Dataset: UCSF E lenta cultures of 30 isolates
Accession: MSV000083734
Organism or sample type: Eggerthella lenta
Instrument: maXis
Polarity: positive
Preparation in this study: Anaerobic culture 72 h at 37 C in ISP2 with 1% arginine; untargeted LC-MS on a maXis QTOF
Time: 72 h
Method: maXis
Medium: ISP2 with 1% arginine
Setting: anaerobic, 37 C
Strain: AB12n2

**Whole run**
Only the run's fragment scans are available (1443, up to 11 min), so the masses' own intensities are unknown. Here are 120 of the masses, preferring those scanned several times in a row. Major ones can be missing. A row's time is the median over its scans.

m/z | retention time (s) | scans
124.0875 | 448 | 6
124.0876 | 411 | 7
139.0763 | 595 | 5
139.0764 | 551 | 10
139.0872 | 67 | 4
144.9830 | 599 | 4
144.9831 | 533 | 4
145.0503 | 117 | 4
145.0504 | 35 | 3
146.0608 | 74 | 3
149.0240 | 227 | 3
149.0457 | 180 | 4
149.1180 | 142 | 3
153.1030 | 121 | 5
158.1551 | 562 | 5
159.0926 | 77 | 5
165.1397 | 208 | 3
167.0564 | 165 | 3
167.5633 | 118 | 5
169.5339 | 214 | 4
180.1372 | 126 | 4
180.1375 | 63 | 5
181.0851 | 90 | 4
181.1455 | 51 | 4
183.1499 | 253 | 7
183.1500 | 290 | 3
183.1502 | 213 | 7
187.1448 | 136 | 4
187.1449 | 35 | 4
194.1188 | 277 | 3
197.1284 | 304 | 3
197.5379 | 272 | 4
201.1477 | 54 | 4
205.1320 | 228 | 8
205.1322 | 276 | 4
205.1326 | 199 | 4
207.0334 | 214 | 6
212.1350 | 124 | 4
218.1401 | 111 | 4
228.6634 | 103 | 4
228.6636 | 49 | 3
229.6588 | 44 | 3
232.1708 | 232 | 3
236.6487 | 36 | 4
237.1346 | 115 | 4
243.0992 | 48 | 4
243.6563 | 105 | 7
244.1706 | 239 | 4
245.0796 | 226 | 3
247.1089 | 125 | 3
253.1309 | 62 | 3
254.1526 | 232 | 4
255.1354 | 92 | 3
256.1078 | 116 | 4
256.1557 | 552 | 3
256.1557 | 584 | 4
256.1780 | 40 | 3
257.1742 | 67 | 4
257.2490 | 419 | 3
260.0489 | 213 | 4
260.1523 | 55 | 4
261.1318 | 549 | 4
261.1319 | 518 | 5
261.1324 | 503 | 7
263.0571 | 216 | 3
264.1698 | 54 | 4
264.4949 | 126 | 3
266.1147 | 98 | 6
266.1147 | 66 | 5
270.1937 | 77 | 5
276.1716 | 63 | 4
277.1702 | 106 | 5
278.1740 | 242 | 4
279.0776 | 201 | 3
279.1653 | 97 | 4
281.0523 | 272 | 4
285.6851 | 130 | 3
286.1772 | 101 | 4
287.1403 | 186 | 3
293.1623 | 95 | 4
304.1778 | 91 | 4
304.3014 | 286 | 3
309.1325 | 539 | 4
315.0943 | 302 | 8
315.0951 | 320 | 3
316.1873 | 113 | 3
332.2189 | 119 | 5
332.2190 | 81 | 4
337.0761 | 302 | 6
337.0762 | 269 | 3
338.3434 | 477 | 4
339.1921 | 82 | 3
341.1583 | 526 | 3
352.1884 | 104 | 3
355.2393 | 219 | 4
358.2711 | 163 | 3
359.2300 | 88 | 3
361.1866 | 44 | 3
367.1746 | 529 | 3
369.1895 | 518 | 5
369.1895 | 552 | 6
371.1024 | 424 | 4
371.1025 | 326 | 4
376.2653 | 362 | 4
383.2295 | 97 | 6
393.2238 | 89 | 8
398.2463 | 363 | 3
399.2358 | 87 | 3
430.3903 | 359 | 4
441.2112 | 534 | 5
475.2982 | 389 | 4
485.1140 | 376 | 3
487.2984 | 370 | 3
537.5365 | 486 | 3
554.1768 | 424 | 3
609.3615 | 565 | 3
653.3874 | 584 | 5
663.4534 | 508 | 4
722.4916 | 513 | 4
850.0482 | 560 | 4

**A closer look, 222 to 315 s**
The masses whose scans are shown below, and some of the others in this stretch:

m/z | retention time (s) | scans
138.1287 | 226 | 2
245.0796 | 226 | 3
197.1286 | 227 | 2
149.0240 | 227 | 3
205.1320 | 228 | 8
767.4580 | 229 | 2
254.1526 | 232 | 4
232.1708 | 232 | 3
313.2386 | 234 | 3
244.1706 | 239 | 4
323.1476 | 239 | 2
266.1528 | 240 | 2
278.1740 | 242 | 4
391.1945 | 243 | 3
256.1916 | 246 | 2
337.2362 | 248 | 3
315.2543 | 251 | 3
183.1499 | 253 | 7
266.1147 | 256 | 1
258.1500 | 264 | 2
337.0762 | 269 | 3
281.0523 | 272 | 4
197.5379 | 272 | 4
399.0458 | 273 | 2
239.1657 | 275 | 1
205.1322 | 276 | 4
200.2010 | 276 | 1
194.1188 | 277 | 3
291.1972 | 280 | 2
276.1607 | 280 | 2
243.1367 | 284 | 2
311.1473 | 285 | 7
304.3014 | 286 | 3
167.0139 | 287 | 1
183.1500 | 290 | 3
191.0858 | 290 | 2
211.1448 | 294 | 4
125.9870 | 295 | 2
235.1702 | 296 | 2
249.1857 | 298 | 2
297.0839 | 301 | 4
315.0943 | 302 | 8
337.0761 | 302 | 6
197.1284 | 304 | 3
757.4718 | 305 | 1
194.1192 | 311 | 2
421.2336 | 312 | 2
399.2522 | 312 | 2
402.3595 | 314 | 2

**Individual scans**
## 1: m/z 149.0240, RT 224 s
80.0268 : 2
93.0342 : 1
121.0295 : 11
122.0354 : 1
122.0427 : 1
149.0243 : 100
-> Ion formula C8H5O3+; adduct and structure open. Estimated probability 1.00.
Peak formulas, by exact mass: 149.0243 precursor; 121.0295 C7H5O2+ (loss of CO); 93.0342 C6H5O+ (loss of C2O2); 80.0268 C5H4O+•

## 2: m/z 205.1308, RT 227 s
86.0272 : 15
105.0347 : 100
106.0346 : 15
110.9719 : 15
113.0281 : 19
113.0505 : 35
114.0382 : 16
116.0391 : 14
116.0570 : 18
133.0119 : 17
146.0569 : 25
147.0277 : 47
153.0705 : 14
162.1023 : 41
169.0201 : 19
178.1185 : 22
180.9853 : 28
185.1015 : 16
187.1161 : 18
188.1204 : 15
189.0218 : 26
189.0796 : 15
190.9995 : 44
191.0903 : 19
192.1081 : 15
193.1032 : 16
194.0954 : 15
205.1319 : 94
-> Losses from the precursor: C3H9N to 146.0569. Small ions: 162.1023 C9H12N3+.

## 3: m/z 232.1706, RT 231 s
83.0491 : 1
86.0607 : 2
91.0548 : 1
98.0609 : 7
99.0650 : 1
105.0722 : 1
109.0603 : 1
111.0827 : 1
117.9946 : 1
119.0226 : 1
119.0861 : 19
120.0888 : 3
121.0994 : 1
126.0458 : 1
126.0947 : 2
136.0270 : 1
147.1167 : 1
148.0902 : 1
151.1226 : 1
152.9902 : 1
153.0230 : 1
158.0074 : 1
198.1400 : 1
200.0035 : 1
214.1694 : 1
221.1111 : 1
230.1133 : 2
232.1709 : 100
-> Ion formula C15H22NO+; adduct and structure open. Estimated probability 0.98.
Peak formulas, by exact mass: 232.1709 precursor; 147.1167 C11H15+ (loss of C4H7NO); 119.0861 C9H11+ (loss of C6H11NO); 98.0609 C5H8NO+ (loss of C10H14); 91.0548 C7H7+ (loss of C8H15NO); 86.0607 C4H8NO+ (loss of C11H14)

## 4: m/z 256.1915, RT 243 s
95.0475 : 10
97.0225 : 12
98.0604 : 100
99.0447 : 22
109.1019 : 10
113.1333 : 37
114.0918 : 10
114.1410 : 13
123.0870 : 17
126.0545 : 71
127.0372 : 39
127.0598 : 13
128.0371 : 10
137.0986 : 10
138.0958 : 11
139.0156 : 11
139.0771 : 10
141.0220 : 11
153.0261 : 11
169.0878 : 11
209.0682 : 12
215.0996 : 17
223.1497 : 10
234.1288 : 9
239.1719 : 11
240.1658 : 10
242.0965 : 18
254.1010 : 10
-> Ion formula C14H26NO3+; adduct and structure open. Estimated probability 0.93.
Peak formulas, by exact mass: 126.0545 C6H8NO2+ (loss of C8H18O); 114.0918 C6H12NO+ (loss of C8H14O2); 113.1333 C8H17+ (loss of C6H9NO3); 109.1019 C8H13+ (loss of C6H13NO3); 99.0447 C5H7O2+ (loss of C9H19NO); 98.0604 C5H8NO+ (loss of C9H18O2)

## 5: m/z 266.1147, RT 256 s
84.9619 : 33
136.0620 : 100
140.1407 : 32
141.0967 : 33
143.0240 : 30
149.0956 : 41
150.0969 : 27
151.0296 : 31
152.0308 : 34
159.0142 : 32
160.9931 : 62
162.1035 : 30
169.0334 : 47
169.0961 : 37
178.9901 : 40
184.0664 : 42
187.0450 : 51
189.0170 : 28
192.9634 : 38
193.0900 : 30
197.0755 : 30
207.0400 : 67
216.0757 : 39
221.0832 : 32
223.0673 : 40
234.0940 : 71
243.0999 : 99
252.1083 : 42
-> Losses from the precursor: C3H9N to 207.0400.

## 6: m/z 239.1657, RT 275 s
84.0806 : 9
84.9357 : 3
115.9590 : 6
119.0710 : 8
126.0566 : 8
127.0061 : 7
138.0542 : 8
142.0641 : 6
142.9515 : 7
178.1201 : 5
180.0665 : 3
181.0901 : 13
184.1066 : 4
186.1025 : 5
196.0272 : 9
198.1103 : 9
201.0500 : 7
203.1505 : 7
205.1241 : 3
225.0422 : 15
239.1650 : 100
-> Small ions: 119.0710 C5H11O3+.

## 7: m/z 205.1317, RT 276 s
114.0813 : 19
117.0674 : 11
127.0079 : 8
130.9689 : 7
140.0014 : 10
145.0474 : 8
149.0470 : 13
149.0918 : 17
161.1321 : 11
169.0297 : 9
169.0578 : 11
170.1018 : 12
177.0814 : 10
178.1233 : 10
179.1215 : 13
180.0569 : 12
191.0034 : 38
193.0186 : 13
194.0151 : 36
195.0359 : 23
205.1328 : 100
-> Small ions: 161.1321 C12H17+.

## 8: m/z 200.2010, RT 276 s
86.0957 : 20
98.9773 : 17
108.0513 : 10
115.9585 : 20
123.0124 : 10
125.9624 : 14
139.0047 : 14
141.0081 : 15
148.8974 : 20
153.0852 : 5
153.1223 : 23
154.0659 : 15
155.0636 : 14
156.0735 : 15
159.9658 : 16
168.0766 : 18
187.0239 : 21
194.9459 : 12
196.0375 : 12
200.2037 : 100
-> Small ions: 86.0957 C5H12N+.

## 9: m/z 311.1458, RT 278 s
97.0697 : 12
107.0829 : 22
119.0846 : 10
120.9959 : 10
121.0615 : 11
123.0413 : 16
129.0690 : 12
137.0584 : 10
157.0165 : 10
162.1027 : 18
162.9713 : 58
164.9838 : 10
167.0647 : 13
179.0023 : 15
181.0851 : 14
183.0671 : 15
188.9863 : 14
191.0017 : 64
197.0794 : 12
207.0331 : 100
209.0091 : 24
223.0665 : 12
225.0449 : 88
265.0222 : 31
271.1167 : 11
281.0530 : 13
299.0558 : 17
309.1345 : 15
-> Reads as siloxane background ion. A better scan would help confirm this. Estimated probability 0.92.

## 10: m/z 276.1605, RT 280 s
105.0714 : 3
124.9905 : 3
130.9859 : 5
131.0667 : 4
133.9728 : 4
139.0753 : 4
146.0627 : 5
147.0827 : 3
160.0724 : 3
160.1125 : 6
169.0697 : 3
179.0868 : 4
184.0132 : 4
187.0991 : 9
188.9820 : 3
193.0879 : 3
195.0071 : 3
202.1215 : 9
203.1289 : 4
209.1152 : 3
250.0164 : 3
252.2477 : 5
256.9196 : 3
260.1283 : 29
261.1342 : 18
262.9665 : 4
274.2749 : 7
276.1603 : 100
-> Tentative composition C16H22NO3+.

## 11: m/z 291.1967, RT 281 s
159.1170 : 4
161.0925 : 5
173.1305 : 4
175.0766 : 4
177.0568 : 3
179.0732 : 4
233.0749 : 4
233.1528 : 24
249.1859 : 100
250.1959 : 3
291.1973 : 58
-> Tentative composition C18H27O3+. Estimated probability 0.85.
Peak formulas, by exact mass: 291.1973 precursor; 249.1859 C16H25O2+ (loss of C2H2O); 233.1528 C15H21O2+ (loss of C3H6O)
Ranked candidates for C18H26O3 [M+H]+: 23% Inocoterone acetate, CCC1=C2CCC3(C)C(OC(C)=O)CCC3C2CCC1=O; 5% COc1cc(C)c(OC(C)=O)c2c1C(C)CCC2C(C)C; 3% CCCC1=C2CCC3C(OC(C)=O)CCC3C2CCC1=O; 69% none of these

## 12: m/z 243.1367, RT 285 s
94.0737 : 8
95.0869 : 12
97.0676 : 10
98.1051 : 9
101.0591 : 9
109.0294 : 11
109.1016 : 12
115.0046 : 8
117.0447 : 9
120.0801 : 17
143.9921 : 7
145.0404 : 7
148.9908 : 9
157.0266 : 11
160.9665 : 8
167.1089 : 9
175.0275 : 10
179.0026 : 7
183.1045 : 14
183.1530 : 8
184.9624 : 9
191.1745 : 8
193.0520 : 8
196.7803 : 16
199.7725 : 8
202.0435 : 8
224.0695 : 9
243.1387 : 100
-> Small ions: 109.1016 C8H13+, 109.0294 C6H5O2+.

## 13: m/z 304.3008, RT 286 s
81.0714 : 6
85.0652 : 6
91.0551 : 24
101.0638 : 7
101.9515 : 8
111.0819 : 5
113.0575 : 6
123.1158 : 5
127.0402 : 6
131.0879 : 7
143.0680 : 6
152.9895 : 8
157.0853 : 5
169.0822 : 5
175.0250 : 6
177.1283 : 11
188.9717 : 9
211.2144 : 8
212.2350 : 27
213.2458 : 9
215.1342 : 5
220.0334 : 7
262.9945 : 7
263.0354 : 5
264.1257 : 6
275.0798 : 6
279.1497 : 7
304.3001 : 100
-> Tentative composition C21H38N+.

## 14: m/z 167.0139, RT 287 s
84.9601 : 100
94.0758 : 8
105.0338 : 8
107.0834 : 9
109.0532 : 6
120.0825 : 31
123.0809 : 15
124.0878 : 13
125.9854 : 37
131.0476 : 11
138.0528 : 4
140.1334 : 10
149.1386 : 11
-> Tentative composition C5H9Cl2N2+. This ion alone may not settle the call. Some main peaks are unassigned, so the spectrum may be mixed.

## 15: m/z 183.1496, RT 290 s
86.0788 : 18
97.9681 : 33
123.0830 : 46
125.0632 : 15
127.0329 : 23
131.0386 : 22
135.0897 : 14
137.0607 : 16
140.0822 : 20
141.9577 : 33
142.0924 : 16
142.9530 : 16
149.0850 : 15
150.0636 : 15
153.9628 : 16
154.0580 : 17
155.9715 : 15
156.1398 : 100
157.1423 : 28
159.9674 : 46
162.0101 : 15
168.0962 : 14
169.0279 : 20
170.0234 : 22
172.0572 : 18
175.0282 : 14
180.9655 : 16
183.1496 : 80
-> Tentative composition C10H19N2O+. May be an in-source fragment. Some main peaks are unassigned, so the spectrum may be mixed.

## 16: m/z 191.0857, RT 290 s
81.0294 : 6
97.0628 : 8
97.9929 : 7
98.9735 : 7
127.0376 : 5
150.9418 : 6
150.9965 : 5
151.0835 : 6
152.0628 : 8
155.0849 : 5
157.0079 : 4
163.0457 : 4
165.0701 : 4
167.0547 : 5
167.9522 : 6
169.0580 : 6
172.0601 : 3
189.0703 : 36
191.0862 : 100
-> Tentative composition C15H11+.

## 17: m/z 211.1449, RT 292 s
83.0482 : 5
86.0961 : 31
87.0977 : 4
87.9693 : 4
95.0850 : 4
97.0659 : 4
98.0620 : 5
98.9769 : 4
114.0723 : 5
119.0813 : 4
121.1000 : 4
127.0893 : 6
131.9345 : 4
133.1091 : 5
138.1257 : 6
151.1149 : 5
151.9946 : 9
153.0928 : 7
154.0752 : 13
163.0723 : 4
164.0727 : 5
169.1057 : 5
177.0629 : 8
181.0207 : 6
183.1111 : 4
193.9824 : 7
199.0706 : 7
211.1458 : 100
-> Tentative composition C11H19N2O2+.

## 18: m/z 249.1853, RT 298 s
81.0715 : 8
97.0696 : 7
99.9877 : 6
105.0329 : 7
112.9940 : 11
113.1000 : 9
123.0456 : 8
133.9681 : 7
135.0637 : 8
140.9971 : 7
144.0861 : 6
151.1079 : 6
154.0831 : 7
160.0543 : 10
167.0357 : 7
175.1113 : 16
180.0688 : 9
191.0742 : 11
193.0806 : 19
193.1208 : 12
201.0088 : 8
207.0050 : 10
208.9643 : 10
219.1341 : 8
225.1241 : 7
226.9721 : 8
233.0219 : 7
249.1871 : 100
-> Tentative composition C16H25O2+. A better scan would help confirm this.

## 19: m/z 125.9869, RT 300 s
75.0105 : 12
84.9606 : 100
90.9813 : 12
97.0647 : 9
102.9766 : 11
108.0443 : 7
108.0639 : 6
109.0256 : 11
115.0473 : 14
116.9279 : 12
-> Reads as inorganic or metal-containing ion. A better scan would help confirm this. Estimated probability 0.73.

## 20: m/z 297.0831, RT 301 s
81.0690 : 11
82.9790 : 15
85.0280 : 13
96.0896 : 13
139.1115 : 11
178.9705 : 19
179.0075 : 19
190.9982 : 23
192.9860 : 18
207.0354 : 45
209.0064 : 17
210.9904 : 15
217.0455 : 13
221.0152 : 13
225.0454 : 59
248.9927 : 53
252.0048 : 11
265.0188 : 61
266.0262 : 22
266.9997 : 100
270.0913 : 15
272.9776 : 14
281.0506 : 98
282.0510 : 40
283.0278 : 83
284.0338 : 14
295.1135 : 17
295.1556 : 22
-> Reads as siloxane background ion. A better scan would help confirm this. Estimated probability 0.93.

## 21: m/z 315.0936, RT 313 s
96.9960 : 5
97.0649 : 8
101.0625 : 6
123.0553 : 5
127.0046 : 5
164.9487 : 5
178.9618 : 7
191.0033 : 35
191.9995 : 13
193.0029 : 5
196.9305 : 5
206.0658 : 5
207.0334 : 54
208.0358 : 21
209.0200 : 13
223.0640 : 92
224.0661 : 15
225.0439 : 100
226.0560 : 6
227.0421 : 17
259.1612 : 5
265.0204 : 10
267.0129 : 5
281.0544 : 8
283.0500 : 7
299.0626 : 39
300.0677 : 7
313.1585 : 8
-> Reads as siloxane background ion. A better scan would help confirm this. Estimated probability 0.93.

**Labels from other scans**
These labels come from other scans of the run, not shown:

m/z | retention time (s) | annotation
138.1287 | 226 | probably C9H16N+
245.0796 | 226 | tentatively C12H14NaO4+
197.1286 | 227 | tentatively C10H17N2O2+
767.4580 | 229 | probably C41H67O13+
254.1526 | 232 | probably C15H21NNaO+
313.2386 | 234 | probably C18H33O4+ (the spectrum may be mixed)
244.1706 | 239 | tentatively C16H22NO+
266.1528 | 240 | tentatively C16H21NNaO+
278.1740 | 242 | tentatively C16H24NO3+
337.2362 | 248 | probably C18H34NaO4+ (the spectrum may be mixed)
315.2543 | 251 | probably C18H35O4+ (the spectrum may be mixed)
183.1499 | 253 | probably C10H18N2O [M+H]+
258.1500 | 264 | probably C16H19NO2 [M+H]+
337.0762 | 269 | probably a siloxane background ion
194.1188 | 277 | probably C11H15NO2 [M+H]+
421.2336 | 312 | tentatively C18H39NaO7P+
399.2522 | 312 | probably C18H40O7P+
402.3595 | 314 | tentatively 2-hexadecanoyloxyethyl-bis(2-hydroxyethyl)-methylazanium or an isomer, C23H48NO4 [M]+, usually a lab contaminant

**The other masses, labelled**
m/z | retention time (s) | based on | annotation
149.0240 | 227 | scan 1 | C8H5O3+
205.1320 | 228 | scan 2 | unlabelled
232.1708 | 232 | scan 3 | C15H22NO+
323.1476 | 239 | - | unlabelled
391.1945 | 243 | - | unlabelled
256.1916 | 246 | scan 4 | C14H26NO3+
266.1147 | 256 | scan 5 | unlabelled
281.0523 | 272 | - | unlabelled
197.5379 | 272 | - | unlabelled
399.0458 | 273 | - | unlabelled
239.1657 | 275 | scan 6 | unlabelled
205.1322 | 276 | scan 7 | unlabelled
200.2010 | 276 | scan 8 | unlabelled
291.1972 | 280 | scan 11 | tentatively C18H27O3+
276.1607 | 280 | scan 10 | tentatively C16H22NO3+
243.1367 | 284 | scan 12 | unlabelled
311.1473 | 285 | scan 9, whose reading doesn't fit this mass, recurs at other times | unlabelled (perhaps background, or a peak's tail)
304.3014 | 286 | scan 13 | tentatively C21H38N+
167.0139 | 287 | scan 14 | tentatively C5H9Cl2N2+ (the spectrum may be mixed)
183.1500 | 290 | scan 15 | tentatively C10H19N2O+ (the spectrum may be mixed)
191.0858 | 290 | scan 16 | tentatively C15H11+
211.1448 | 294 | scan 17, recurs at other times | tentatively C11H19N2O2+ (perhaps background, or a peak's tail)
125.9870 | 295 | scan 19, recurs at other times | probably an inorganic or metal-containing ion (perhaps background, or a peak's tail)
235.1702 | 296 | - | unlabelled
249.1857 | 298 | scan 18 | tentatively C16H25O2+
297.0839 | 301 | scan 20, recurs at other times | probably a siloxane background ion (perhaps background, or a peak's tail)
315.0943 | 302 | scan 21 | probably a siloxane background ion
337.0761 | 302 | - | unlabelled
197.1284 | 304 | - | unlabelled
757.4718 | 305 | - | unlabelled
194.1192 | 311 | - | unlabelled